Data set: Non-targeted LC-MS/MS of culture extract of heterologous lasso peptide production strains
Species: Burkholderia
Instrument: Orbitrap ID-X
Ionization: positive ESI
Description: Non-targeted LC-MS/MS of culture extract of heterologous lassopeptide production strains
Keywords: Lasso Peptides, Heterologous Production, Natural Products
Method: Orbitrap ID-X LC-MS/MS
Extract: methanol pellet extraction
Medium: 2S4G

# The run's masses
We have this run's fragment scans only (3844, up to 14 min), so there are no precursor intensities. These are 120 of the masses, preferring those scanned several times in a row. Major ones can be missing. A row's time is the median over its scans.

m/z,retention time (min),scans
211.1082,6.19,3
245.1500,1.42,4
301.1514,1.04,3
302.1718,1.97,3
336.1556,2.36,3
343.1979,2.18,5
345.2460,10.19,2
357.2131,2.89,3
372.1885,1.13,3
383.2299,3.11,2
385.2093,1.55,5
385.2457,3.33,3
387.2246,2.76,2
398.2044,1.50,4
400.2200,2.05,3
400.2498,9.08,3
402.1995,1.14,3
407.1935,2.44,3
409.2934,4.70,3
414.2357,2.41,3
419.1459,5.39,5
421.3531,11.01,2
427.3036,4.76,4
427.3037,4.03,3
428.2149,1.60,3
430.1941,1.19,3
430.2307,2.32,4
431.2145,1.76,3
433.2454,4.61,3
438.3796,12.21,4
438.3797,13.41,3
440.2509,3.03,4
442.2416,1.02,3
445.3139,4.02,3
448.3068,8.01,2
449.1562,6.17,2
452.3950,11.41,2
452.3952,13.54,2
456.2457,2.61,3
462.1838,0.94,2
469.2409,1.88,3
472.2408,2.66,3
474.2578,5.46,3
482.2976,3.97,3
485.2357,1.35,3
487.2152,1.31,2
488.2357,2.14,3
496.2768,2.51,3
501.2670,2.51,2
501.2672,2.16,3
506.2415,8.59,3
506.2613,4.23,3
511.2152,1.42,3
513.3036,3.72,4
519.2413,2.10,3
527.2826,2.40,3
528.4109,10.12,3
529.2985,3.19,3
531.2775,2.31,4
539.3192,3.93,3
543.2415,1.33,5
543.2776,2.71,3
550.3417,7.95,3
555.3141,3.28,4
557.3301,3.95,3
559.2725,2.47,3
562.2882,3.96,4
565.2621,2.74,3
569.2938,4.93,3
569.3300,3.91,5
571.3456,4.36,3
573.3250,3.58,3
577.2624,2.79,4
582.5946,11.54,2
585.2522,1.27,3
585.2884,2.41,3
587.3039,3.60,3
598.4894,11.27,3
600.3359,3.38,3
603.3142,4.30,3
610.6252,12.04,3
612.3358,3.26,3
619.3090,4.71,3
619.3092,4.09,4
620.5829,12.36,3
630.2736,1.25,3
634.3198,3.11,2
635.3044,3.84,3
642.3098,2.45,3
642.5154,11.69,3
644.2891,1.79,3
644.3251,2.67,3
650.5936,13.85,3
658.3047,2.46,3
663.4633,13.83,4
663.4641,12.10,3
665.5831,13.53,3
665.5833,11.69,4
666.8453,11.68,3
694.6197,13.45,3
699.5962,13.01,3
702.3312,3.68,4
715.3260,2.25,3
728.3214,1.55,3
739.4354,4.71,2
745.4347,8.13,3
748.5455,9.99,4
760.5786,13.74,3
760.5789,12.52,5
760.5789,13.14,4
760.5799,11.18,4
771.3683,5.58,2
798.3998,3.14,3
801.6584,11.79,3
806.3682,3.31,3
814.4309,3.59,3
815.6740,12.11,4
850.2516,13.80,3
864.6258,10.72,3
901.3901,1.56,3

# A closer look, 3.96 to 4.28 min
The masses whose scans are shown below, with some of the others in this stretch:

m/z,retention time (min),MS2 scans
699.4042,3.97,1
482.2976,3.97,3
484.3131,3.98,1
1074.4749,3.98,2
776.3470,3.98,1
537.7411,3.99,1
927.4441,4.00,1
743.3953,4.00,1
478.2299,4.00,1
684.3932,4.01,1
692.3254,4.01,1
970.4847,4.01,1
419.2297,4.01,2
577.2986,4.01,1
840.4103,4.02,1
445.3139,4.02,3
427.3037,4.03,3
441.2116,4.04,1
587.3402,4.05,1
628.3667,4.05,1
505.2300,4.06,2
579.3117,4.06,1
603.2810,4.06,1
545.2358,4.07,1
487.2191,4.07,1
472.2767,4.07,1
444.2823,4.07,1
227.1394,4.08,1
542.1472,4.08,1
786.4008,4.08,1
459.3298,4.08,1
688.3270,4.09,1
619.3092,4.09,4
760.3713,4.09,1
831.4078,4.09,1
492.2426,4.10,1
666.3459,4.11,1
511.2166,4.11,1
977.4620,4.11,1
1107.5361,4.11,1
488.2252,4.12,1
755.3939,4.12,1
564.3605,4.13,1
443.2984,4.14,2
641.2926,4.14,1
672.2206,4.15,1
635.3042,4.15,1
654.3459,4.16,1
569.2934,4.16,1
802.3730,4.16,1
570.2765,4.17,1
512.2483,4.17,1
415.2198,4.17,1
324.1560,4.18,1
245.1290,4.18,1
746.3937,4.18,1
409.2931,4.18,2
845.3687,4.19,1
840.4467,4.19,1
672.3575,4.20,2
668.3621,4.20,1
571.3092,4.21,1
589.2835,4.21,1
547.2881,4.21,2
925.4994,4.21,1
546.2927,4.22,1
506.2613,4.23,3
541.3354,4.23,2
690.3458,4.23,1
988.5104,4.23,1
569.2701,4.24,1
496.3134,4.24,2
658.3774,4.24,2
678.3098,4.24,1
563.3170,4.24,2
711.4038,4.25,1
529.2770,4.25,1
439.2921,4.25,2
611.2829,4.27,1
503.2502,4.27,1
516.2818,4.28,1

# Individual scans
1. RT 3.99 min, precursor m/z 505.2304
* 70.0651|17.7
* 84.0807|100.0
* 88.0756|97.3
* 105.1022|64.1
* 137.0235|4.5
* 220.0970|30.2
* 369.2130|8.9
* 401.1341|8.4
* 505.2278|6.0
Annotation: Fragment formulas: 369.2130 C17H29N4O5+, 220.0970 C12H14NO3+, 105.1022 C4H13N2O+, 88.0756 C4H10NO+, 84.0807 C5H10N+, 70.0651 C4H8N+. Ion C24H33N4O8+, likely [M+H]+ of C24H32N4O8; structure open. (p = 0.98) Class: Benzene and substituted derivatives.

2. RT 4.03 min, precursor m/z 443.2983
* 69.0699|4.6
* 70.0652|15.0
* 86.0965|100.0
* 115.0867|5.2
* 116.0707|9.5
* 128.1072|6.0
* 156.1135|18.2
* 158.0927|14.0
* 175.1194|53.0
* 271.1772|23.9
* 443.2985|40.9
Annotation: Fragments: 271.1772 C12H23N4O3+, 175.1194 C6H15N4O2+, 158.0927 C6H12N3O2+, 156.1135 C7H14N3O+, 86.0965 C5H12N+, 70.0652 C4H8N+. Ion C20H39N6O5+, likely [M+H]+ of C20H38N6O5; structure open. (p = 0.99)

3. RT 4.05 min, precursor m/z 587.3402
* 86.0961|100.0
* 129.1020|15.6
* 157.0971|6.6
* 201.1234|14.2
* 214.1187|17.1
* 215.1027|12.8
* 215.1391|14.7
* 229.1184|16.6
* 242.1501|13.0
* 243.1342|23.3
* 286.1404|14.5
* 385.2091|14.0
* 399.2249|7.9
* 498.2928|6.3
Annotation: Fragments: 243.1342 C11H19N2O4+, 229.1184 C10H17N2O4+, 214.1187 C9H16N3O3+, 86.0961 C5H12N+. Tentative composition C26H47N6O9+. (p = 0.60)

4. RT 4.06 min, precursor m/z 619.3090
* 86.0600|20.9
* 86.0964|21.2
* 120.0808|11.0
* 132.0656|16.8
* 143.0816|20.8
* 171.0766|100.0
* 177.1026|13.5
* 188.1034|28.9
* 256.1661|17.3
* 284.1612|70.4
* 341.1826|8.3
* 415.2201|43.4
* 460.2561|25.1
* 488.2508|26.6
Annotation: Peaks explained: 284.1612 C13H22N3O4+, 171.0766 C7H11N2O3+. Ion C29H43N6O9+, likely [M+H]+ of C29H42N6O9; structure open. (p = 1.00). Class: Carboxylic acids and derivatives.
Ranked candidates for C29H42N6O9 [M+H]+: 0.12 CC(C)CC(NC(=O)CNC(=O)C1CC(O)CN1C(=O)C(Cc1ccccc1)NC(=O)CN)C(=O)N1CC(O)CC1C(=O)O (in silico); 0.03 CCC(C)C(NC(=O)CNC(=O)C1CC(O)CN1C(=O)C(Cc1ccccc1)NC(=O)CN)C(=O)N1CC(O)CC1C(=O)O (in silico); 0.85 other

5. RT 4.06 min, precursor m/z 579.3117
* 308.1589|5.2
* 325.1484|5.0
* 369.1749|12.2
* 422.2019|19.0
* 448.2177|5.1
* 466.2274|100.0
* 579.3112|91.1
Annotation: Ion C25H44N6NaO8+, likely [M+Na]+ of C25H44N6O8; structure open. This ion alone may not settle the call. (p = 0.93)

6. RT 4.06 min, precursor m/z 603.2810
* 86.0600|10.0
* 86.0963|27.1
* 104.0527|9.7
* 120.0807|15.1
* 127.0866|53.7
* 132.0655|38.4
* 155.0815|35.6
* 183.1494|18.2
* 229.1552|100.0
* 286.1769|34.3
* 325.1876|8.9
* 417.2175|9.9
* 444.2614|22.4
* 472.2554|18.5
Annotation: Low-mass fragments fit 155.0815 C7H11N2O2+, 132.0655 C5H10NO3+, 127.0866 C6H11N2O+, 120.0807 C8H10N+, 86.0963 C5H12N+. Ranked ion formulas (unconfirmed): C25H43N6O9S+, score 0.14.

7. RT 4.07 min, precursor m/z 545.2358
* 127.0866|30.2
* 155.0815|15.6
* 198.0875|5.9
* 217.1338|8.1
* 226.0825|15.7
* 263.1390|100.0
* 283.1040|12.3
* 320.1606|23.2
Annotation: Peaks explained: 320.1606 C16H22N3O4+, 263.1390 C14H19N2O3+, 226.0825 C9H12N3O4+, 127.0866 C6H11N2O+. Tentative composition C25H33N6O8+. (p = 0.69)

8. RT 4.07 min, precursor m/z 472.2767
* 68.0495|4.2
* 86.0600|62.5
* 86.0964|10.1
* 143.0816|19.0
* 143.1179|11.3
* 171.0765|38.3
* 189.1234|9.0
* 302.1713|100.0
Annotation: Fragment formulas: 302.1713 C13H24N3O5+, 86.0600 C4H8NO+. Ion C21H38N5O7+, likely [M+H]+ of C21H37N5O7; structure open. (p = 0.97) Class: Carboxylic acids and derivatives.

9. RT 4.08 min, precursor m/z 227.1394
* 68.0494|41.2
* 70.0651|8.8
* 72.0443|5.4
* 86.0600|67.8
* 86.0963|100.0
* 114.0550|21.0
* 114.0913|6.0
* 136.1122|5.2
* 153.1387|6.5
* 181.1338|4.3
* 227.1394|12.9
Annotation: Fragments: 114.0550 C5H8NO2+, 86.0963 C5H12N+, 86.0600 C4H8NO+, 68.0494 C4H6N+. [M+H]+ of C11H18N2O3. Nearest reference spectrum cyclo(L-Leu-L-4-Hyp), CC(C)CC1NC(=O)C2CC(O)CN2C1=O; the fit is partial, so an isomer is as likely. Compound class: Organic acids and derivatives > Carboxylic acids and derivatives.

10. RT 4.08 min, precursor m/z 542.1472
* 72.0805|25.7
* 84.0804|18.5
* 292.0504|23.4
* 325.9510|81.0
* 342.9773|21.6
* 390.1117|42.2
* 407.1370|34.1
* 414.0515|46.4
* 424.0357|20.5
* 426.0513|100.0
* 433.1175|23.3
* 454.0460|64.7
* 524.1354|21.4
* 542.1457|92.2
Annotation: Losses from the precursor: H2O to 524.1354. Low-mass fragments fit 84.0804 C5H10N+, 72.0805 C4H10N+. Ranked ion formulas (unconfirmed): C18H28N3O16+, score 0.11.

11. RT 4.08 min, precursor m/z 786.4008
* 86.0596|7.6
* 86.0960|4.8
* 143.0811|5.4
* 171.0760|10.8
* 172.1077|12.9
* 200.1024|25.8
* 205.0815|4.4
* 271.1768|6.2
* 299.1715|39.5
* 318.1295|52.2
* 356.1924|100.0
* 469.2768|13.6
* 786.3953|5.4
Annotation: Low-mass fragments fit 172.1077 C7H14N3O2+, 171.0760 C7H11N2O3+, 143.0811 C6H11N2O2+, 86.0596 C4H8NO+.

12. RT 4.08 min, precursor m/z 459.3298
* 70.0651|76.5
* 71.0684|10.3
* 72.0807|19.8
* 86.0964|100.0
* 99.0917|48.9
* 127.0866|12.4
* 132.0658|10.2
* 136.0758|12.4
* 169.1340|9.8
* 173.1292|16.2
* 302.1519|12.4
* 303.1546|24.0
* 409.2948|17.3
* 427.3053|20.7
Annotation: Low-mass fragments fit 127.0866 C6H11N2O+, 99.0917 C5H11N2+, 86.0964 C5H12N+, 72.0807 C4H10N+, 70.0651 C4H8N+.

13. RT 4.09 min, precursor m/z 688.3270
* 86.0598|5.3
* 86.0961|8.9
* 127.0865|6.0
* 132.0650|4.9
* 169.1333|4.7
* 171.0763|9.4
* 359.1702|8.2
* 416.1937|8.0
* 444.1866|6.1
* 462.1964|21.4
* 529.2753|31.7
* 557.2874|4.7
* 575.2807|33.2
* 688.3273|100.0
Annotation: Low-mass fragments fit 171.0763 C7H11N2O3+, 132.0650 C5H10NO3+, 127.0865 C6H11N2O+, 86.0961 C5H12N+, 86.0598 C4H8NO+.

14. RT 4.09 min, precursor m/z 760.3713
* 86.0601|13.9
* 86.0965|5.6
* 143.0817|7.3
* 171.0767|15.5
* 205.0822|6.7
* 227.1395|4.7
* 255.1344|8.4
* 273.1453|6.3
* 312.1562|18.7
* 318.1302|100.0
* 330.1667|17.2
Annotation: Low-mass fragments fit 171.0767 C7H11N2O3+, 143.0817 C6H11N2O2+, 86.0965 C5H12N+, 86.0601 C4H8NO+.

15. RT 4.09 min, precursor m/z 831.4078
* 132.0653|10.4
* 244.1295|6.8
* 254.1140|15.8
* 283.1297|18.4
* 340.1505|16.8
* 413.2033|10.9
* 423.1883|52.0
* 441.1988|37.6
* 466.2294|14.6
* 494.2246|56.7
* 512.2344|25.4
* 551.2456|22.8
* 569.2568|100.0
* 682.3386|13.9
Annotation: Low-mass fragments fit 132.0653 C5H10NO3+.

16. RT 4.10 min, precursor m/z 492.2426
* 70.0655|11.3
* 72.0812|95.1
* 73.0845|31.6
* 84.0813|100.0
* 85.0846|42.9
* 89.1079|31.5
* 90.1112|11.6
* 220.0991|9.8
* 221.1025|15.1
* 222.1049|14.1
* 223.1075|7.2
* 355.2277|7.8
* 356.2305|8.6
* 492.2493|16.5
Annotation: Low-mass fragments fit 89.1079 C4H13N2+, 84.0813 C5H10N+, 72.0812 C4H10N+, 70.0655 C4H8N+.

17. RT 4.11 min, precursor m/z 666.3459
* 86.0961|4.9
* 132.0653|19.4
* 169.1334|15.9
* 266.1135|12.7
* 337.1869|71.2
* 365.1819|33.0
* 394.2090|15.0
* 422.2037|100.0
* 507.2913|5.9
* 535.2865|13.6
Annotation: Low-mass fragments fit 169.1334 C9H17N2O+, 132.0653 C5H10NO3+. Ranked ion formulas (unconfirmed): C29H52N3O14+, score 0.40.

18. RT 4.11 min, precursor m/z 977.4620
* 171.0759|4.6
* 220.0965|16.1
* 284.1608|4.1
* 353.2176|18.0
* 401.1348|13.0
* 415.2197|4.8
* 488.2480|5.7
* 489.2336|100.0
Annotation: Ion C48H65N8O14+, likely [2M+H]+ of C24H32N4O7; structure open. This ion alone may not settle the call. (p = 0.84)

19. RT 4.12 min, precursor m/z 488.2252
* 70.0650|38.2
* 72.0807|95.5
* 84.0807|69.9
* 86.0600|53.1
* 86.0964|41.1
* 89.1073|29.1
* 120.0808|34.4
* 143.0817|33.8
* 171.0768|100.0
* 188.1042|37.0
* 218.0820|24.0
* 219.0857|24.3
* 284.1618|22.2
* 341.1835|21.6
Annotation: Tentative composition C24H31N4O7+. The selected precursor is its M+1 isotope peak. (p = 0.52)

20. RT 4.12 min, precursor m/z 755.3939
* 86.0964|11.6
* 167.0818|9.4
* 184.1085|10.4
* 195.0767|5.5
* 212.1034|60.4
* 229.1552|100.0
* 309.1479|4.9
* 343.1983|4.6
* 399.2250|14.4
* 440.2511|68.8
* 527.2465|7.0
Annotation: Fragment formulas: 440.2511 C20H34N5O6+, 229.1552 C11H21N2O3+, 212.1034 C9H14N3O3+. Ion C33H55N8O12+, likely [M+H]+ of C33H54N8O12; structure open. (p = 0.97)

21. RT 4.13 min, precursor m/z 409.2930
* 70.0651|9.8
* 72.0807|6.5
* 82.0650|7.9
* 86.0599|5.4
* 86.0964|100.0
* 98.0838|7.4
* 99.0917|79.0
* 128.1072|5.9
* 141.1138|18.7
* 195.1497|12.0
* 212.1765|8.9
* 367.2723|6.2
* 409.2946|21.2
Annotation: Peaks explained: 141.1138 C6H13N4+, 99.0917 C5H11N2+, 86.0964 C5H12N+. The ion is C20H37N6O3+. (p = 0.98) Class: Carboxylic acids and derivatives.

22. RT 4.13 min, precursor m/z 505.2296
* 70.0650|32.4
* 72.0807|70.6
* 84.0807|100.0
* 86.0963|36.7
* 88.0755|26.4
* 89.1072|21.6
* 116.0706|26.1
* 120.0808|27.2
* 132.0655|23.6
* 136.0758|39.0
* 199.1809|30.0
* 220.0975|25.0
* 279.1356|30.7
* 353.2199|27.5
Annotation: Tentative composition C24H33N4O8+. This ion alone may not settle the call. (p = 0.89)

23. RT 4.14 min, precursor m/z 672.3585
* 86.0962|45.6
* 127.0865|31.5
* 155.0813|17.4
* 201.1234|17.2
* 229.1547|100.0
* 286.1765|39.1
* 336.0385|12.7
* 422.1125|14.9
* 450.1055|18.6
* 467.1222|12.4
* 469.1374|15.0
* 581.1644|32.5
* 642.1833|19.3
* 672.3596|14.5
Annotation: Low-mass fragments fit 155.0813 C7H11N2O2+, 127.0865 C6H11N2O+, 86.0962 C5H12N+.

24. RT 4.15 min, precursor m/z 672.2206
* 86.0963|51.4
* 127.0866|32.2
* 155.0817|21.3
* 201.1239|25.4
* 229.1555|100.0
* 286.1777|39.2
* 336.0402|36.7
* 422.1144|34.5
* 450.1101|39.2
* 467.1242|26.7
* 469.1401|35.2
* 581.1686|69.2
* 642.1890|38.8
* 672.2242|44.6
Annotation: Losses from the precursor: C8H13NO5 to 469.1401. Low-mass fragments fit 155.0817 C7H11N2O2+, 127.0866 C6H11N2O+, 86.0963 C5H12N+.

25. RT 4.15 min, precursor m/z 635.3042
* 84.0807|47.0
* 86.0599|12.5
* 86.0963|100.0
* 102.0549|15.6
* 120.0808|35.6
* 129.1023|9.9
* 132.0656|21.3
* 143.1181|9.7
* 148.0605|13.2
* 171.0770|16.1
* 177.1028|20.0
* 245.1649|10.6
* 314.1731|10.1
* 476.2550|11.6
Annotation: Low-mass fragments fit 171.0770 C7H11N2O3+, 132.0656 C5H10NO3+, 120.0808 C8H10N+, 86.0963 C5H12N+, 84.0807 C5H10N+. Ranked ion formulas (unconfirmed): C28H47N2O14+, score 0.15.

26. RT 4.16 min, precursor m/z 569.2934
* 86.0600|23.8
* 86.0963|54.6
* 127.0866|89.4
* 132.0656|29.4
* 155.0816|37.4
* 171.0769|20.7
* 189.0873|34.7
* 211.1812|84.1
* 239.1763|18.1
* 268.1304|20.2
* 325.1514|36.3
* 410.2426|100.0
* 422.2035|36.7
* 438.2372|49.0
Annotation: Tentative composition C25H41N6O9+. The call may need more than this one scan. (p = 0.71)

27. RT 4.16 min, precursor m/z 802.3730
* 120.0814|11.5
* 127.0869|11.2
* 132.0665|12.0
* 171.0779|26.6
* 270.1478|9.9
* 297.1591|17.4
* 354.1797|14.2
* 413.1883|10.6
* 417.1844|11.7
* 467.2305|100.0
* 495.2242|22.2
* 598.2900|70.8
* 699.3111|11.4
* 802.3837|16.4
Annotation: Low-mass fragments fit 127.0869 C6H11N2O+, 120.0814 C8H10N+.

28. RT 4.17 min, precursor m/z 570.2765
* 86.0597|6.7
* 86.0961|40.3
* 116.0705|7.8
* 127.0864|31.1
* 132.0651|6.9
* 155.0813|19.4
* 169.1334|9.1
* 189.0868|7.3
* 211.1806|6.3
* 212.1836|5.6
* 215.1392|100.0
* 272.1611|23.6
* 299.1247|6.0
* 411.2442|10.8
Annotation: Tentative composition C26H38N6NaO7+. The selected precursor is its M+1 isotope peak. (p = 0.67)

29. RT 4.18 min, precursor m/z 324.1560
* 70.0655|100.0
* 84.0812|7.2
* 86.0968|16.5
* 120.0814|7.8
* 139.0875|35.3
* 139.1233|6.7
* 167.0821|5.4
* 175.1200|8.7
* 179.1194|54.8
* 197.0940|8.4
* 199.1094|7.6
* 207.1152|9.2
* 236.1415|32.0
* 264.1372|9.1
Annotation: Low-mass fragments fit 139.1233 C8H15N2+, 120.0814 C8H10N+, 86.0968 C5H12N+, 84.0812 C5H10N+, 70.0655 C4H8N+.

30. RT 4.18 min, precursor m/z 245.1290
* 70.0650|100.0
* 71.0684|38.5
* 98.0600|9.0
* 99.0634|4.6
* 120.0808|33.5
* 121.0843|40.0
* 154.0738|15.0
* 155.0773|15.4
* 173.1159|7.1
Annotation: Assigned ions: 120.0808 C8H10N+, 70.0650 C4H8N+. Tentatively cyclo(L-Phe-D-Pro), O=C1NC(Cc2ccccc2)C(=O)N2CCCC12 or a related isomer (C14H16N2O2, [M+H]+). (p = 0.67). Class: Carboxylic acids and derivatives.
Ranked candidates for C14H16N2O2 [M+H]+: 0.48 cyclo(L-Phe-D-Pro), O=C1NC(Cc2ccccc2)C(=O)N2CCCC12; 0.52 other

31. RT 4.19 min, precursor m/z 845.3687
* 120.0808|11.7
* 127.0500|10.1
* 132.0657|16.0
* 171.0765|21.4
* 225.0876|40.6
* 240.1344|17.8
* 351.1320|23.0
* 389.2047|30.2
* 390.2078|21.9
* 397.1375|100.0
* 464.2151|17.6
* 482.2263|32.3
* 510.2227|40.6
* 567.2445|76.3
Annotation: Low-mass fragments fit 171.0765 C7H11N2O3+, 132.0657 C5H10NO3+, 127.0500 C5H7N2O2+, 120.0808 C8H10N+.

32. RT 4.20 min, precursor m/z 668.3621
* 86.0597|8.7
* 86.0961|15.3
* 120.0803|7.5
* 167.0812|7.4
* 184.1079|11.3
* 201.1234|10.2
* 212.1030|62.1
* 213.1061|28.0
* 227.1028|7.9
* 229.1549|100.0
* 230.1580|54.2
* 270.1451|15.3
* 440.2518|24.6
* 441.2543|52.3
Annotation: Peaks explained: 229.1549 C11H21N2O3+, 212.1030 C9H14N3O3+, 201.1234 C9H17N2O3+, 184.1079 C8H14N3O2+, 86.0961 C5H12N+, 86.0597 C4H8NO+. Ion C30H50N7O10+, likely [M+H]+ of C30H49N7O10; structure open. (p = 0.94) Class: Peptidomimetics.

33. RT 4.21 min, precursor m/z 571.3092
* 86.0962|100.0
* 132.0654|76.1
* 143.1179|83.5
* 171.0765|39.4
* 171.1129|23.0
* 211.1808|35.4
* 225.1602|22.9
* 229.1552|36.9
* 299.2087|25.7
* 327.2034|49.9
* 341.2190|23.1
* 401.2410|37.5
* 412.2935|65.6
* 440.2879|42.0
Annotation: Low-mass fragments fit 171.1129 C8H15N2O2+, 171.0765 C7H11N2O3+, 143.1179 C7H15N2O+, 132.0654 C5H10NO3+, 86.0962 C5H12N+. Ranked ion formulas (unconfirmed): C25H43N6O9+, score 0.18.

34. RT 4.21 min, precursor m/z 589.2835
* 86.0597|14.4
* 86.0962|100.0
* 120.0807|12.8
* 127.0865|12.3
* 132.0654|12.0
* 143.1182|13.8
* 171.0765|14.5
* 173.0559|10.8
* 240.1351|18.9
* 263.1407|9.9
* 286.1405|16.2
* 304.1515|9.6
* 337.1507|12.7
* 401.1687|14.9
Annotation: Low-mass fragments fit 171.0765 C7H11N2O3+, 143.1182 C7H15N2O+, 120.0807 C8H10N+, 86.0962 C5H12N+, 86.0597 C4H8NO+.

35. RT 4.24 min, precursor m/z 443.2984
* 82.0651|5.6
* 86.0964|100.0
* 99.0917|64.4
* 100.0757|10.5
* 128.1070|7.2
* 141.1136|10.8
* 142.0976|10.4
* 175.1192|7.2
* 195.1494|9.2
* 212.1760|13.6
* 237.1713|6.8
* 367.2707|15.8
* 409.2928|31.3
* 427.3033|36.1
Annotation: Fragments: 367.2707 C19H35N4O3+, 99.0917 C5H11N2+, 86.0964 C5H12N+. Ion C20H39N6O5+, likely [M+H]+ of C20H38N6O5; structure open. (p = 0.99) Class: Carboxylic acids and derivatives.

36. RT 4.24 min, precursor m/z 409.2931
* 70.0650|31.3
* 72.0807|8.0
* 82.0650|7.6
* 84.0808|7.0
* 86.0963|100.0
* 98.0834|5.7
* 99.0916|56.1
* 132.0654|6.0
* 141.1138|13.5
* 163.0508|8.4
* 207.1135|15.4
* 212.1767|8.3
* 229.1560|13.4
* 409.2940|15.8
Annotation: Assigned ions: 99.0916 C5H11N2+, 86.0963 C5H12N+. The ion is C20H37N6O3+. (p = 0.98) Class: Carboxylic acids and derivatives.

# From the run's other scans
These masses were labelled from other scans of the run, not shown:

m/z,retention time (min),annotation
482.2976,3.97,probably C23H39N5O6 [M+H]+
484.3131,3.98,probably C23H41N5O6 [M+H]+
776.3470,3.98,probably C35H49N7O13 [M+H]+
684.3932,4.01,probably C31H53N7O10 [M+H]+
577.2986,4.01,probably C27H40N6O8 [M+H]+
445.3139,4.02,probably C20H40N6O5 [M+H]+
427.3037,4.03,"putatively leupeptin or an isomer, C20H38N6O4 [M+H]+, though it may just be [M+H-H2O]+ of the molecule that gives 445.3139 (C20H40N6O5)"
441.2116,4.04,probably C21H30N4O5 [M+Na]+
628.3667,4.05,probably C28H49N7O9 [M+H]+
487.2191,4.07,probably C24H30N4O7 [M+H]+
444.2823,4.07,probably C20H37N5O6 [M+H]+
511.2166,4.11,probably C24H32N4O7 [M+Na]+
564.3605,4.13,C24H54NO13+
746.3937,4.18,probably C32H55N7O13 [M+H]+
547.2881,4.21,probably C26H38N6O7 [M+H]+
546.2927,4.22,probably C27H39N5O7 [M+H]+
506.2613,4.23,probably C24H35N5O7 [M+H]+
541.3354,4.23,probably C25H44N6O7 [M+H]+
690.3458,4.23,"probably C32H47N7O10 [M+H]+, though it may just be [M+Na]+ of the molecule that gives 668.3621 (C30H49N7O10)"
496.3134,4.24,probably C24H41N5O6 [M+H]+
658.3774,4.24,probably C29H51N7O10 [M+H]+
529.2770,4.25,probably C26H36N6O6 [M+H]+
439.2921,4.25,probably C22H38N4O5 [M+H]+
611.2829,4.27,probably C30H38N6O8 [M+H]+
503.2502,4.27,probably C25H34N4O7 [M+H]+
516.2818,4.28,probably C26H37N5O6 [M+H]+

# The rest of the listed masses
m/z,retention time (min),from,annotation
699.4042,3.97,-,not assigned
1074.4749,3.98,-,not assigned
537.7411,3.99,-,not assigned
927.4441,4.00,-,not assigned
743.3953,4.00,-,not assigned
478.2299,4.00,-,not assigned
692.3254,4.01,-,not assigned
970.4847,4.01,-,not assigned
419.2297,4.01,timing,probably [M+H]+ of the molecule that gives 441.2116 (C21H30N4O5)
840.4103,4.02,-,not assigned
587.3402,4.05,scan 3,tentatively C26H47N6O9+
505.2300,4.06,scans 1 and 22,probably C24H32N4O8 [M+H]+
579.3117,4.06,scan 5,probably C25H44N6O8 [M+Na]+
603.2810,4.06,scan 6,not assigned
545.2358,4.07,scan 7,tentatively C25H33N6O8+
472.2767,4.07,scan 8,probably C21H37N5O7 [M+H]+
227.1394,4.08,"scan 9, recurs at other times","tentatively cyclo(L-Leu-L-4-Hyp) or an isomer, C11H18N2O3 [M+H]+ (perhaps background, or a peak's tail)"
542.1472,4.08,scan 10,not assigned
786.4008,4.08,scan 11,not assigned
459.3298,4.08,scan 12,not assigned
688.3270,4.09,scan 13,not assigned
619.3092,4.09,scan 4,probably C29H42N6O9 [M+H]+
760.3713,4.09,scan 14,not assigned
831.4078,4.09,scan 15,not assigned
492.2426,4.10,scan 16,not assigned
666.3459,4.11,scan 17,not assigned
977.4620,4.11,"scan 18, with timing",probably [2M+H]+ of the molecule that gives 511.2166 (C24H32N4O7)
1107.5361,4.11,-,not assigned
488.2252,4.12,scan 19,perhaps an isotope peak of C24H31N4O7+
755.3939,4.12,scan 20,probably C33H54N8O12 [M+H]+
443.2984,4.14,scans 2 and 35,probably C20H38N6O5 [M+H]+
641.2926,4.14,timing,probably [M+Na]+ of the molecule that gives 619.3092 (C29H42N6O9)
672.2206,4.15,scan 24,not assigned
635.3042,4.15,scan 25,not assigned
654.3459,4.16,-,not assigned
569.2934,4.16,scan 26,tentatively C25H41N6O9+
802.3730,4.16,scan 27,not assigned
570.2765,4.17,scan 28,perhaps an isotope peak of C26H38N6NaO7+
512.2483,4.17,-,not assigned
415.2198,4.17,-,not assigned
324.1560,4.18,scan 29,not assigned
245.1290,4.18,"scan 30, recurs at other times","tentatively cyclo(L-Phe-D-Pro) or an isomer, C14H16N2O2 [M+H]+ (perhaps background, or a peak's tail)"
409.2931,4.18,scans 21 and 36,C20H37N6O3+
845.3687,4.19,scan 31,not assigned
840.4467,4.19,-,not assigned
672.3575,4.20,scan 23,not assigned
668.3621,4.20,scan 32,probably C30H49N7O10 [M+H]+
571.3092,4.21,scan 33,not assigned
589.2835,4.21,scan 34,not assigned
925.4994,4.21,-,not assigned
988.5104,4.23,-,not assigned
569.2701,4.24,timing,probably [M+Na]+ of the molecule that gives 547.2881 (C26H38N6O7)
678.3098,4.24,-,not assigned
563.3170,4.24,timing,probably [M+Na]+ of the molecule that gives 541.3354 (C25H44N6O7)
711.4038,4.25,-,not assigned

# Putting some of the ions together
- At 4.04 min, 2 masses probably come from one molecule, C21H30N4O5: 441.2116 [M+Na]+ and 419.2297 [M+H]+.
- At 4.09 min, 2 masses probably come from one molecule, C29H42N6O9: 619.3092 [M+H]+ and 641.2926 [M+Na]+.
- At 4.11 min, 2 masses probably come from one molecule, C24H32N4O7: 511.2166 [M+Na]+ and 977.4620 [2M+H]+.
- At 4.21 min, 2 masses probably come from one molecule, C26H38N6O7: 547.2881 [M+H]+ and 569.2701 [M+Na]+.
- At 4.23 min, 2 masses probably come from one molecule, C25H44N6O7: 541.3354 [M+H]+ and 563.3170 [M+Na]+.